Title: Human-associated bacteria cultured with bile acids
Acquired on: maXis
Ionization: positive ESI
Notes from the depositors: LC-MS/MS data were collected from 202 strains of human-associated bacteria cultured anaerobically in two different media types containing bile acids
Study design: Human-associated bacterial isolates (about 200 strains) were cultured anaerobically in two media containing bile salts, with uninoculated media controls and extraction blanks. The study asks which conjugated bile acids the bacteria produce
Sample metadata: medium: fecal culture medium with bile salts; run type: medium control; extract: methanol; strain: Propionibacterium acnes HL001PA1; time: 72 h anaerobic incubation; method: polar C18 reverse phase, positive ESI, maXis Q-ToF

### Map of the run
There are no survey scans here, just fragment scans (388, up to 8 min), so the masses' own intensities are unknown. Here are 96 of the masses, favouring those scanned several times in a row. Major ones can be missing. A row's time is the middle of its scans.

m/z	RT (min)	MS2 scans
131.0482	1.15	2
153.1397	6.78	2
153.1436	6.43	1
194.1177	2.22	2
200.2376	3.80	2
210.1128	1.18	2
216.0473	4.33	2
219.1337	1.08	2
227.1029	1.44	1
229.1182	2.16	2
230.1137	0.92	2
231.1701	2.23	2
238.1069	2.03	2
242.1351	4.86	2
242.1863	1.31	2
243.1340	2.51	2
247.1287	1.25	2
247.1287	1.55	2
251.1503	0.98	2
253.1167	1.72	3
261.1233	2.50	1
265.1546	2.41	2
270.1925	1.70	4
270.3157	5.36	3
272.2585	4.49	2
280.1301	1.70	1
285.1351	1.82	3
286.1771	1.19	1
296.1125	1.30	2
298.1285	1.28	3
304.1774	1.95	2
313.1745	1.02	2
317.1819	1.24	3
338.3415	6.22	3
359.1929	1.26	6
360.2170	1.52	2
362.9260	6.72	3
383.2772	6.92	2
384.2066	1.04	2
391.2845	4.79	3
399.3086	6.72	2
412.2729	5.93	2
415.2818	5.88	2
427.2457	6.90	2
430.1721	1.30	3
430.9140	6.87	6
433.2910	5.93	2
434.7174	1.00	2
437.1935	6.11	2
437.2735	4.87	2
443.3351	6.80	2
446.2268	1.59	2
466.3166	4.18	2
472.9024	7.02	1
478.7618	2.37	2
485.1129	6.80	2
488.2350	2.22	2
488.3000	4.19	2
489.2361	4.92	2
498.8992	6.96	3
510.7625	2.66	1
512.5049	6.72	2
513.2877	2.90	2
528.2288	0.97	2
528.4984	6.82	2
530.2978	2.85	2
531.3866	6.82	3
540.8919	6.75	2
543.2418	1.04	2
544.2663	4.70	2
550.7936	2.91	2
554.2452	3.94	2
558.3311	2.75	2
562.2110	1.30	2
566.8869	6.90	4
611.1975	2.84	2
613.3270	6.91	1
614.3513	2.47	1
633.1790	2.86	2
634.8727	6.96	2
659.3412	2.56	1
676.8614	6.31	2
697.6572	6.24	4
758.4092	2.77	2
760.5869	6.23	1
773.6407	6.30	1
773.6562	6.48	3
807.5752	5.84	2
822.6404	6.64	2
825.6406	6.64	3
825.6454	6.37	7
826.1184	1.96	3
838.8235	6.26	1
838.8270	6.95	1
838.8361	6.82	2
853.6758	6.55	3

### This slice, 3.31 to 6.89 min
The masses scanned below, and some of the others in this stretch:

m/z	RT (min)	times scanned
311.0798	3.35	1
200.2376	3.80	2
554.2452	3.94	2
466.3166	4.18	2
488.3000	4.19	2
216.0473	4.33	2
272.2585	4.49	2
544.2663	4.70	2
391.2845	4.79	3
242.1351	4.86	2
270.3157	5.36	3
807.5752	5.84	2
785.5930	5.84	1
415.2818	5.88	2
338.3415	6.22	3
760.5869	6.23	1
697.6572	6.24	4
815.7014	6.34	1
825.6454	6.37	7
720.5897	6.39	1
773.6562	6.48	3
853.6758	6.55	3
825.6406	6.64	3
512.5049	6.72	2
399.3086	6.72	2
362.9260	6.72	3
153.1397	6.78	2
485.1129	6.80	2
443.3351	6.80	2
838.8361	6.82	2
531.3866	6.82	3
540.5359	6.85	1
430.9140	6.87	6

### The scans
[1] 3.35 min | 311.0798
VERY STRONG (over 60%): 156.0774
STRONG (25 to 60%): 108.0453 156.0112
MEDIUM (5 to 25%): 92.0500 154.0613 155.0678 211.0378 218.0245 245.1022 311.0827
C12H14N4O4S, [M+H]+: Sulfadimethoxine or an isomer (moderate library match). COc1cc(NS(=O)(=O)c2ccc(N)cc2)nc(OC)n1 The isomer Sulfadoxine (COc1ncnc(NS(=O)(=O)c2ccc(N)cc2)c1OC) fits about as well. (Benzene and substituted derivatives).
Annotated peaks: 311.0827 precursor; 245.1022 C12H13N4O2+ (loss of H2O2S); 156.0774 C6H10N3O2+; 156.0112 C6H6NO2S+; 154.0613 C6H8N3O2+; 108.0453 C6H6NO+; 92.0500 C6H6N+

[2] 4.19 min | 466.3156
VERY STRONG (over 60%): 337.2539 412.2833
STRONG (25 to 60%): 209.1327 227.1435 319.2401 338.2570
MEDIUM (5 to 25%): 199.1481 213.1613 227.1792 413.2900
[M+H]+ of C26H43NO6. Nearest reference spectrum glycocholic acid, CC(CCC(O)=NCC(=O)O)C1CCC2C3C(O)CC4CC(O)CCC4(C)C3CC(O)C12C; the fit is partial, so an isomer is as likely. Class: Lipids and lipid-like molecules > Steroids and steroid derivatives.
Annotated peaks: 413.2900 C23H41O6+ (loss of C3H3N); 412.2833 C26H38NO3+ (loss of 3 H2O); 337.2539 C24H33O+; 319.2401 C24H31+; 227.1792 C17H23+; 227.1435 C16H19O+; 209.1327 C16H17+; 199.1481 C15H19+

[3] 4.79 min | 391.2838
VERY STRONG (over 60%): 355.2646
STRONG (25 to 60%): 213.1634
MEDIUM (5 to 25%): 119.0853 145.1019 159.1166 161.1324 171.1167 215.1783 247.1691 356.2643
Putatively cholic acid (C24H40O5, [M+H-H2O]+): CC(CCC(=O)O)C1CCC2C3C(O)CC4CC(O)CCC4(C)C3CC(O)C12C Ambiguous: CC(CCC(=O)O)C1CCC2(O)C3C(O)CC4CC(O)CCC4(C)C3CCC12C fits too. Class: Lipids and lipid-like molecules / Steroids and steroid derivatives.
Annotated peaks: 355.2646 C24H35O2+ (loss of 2 H2O); 247.1691 C16H23O2+; 215.1783 C16H23+; 213.1634 C16H21+; 171.1167 C13H15+; 161.1324 C12H17+; 159.1166 C12H15+; 145.1019 C11H13+; 119.0853 C9H11+

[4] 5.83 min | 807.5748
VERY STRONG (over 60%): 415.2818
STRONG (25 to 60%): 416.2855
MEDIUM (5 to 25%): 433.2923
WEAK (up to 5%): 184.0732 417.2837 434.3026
Composition C48H80NaO8+; not identified further. (p = 0.97) Class: Steroids and steroid derivatives.

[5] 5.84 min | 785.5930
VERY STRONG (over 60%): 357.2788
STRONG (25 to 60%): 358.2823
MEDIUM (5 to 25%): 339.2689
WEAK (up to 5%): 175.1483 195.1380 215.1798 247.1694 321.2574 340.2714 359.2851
Composition C48H81O8+; not identified further. (p = 1.00). Class: Steroids and steroid derivatives.
Annotated peaks: 357.2788 C24H37O2+; 339.2689 C24H35O+

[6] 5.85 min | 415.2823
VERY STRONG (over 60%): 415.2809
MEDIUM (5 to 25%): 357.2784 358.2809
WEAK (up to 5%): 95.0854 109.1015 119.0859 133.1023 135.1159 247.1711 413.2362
ChenoDeoxyCholic acid, CC(CCC(=O)O)C1CCC2C3C(O)CC4CC(O)CCC4(C)C3CCC12C or a close isomer (C24H40O4, [M+Na]+). (p = 0.91). Class: Steroids and steroid derivatives.
Annotated peaks: 415.2809 precursor; 135.1159 C10H15+; 119.0859 C9H11+; 109.1015 C8H13+; 95.0854 C7H11+

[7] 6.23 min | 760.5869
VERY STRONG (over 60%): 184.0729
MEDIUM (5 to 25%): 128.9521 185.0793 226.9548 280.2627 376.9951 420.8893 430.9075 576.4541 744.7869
Fragments are those of a phosphatidylcholine. Mass fits PC 34:1, C42H82NO8P, as [M+H]+. Sum composition; the individual chains are not resolved.
Annotated peaks: 280.2627 C18H34NO+; 184.0729 C5H15NO4P+

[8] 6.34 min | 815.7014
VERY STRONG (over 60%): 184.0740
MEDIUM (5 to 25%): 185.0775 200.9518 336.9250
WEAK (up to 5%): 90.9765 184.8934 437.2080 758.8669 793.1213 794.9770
Fragments are those of a sphingomyelin. Mass fits SM 42:1;O2, C47H95N2O6P, as [M+H]+.
Annotated peaks: 184.0740 C5H15NO4P+

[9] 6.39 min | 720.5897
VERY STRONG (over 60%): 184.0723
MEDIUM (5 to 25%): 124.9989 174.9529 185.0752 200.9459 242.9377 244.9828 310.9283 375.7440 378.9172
Lipid: PC O-32:0 (C40H82NO7P, [M+H]+). Sum composition; the individual chains are not resolved.
Annotated peaks: 184.0723 C5H15NO4P+; 124.9989 C2H6O4P+

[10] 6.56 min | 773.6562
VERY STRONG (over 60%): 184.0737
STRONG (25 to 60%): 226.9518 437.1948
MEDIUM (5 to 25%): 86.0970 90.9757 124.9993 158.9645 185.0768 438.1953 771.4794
Fragments are those of a sphingomyelin. Mass fits SM 39:1;O2, C44H89N2O6P, as [M+H]+. Sum composition; the individual chains are not resolved.
Annotated peaks: 184.0737 C5H15NO4P+; 124.9993 C2H6O4P+; 86.0970 C5H12N+

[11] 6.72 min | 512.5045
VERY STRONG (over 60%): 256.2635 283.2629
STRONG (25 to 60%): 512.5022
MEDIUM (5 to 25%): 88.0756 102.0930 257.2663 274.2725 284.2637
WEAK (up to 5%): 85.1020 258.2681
Composition C32H66NO3+; not identified further. (p = 0.99).
Annotated peaks: 512.5022 precursor; 283.2629 C18H35O2+; 274.2725 C16H36NO2+; 256.2635 C16H34NO+; 88.0756 C4H10NO+

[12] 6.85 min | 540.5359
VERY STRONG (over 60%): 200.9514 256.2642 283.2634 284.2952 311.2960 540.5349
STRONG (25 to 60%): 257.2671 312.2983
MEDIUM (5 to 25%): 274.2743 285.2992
Composition C34H70NO3+; not identified further. (p = 0.99).
Annotated peaks: 540.5349 precursor; 311.2960 C20H39O2+; 284.2952 C18H38NO+; 283.2634 C18H35O2+; 274.2743 C16H36NO2+; 256.2642 C16H34NO+

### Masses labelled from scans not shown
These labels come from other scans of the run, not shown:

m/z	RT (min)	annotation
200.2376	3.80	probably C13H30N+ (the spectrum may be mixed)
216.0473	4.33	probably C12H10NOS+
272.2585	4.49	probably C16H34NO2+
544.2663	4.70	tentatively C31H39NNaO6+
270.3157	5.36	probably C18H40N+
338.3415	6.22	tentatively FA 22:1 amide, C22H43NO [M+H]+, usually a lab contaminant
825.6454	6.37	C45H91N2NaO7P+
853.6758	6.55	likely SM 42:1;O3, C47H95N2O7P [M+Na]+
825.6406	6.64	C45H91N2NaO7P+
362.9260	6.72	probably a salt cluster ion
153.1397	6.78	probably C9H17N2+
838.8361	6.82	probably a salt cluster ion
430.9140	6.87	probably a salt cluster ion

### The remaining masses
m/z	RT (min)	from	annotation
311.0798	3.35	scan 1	tentatively Sulfadimethoxine or an isomer, C12H14N4O4S [M+H]+, often an added standard
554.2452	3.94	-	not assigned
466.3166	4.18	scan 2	tentatively glycocholic acid or an isomer, C26H43NO6 [M+H]+
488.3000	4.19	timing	probably [M+Na]+ of the molecule that gives 466.3166 (tentatively glycocholic acid or an isomer)
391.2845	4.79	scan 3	putatively cholic acid or an isomer, C24H40O5 [M+H-H2O]+
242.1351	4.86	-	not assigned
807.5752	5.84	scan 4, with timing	probably [2M+Na]+ of the molecule that gives 415.2818 (ChenoDeoxyCholic acid or an isomer)
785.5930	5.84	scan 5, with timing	probably [2M+H]+ of the molecule that gives 415.2818 (ChenoDeoxyCholic acid or an isomer)
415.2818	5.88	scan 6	ChenoDeoxyCholic acid or an isomer, C24H40O4 [M+Na]+
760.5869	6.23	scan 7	PC 34:1, C42H82NO8P [M+H]+
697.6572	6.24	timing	probably [2M+Na]+ of the molecule that gives 338.3415 (tentatively FA 22:1 amide), usually a lab contaminant
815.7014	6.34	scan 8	SM 42:1;O2, C47H95N2O6P [M+H]+
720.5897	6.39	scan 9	PC O-32:0, C40H82NO7P [M+H]+
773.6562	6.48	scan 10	SM 39:1;O2, C44H89N2O6P [M+H]+
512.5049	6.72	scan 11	C32H66NO3+
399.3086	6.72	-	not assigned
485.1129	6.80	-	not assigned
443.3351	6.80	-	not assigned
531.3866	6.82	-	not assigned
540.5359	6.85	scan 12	C34H70NO3+

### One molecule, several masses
- At 4.18 min, 2 masses probably come from one molecule, tentatively glycocholic acid or an isomer (C26H43NO6): 466.3166 [M+H]+ and 488.3000 [M+Na]+.
- At 5.88 min, 3 masses probably come from one molecule, ChenoDeoxyCholic acid or an isomer (C24H40O4): 415.2818 [M+Na]+, 785.5930 [2M+H]+ and 807.5752 [2M+Na]+.
- At 6.22 min, 2 masses probably come from one molecule, tentatively FA 22:1 amide (C22H43NO), usually a lab contaminant: 338.3415 [M+H]+ and 697.6572 [2M+Na]+.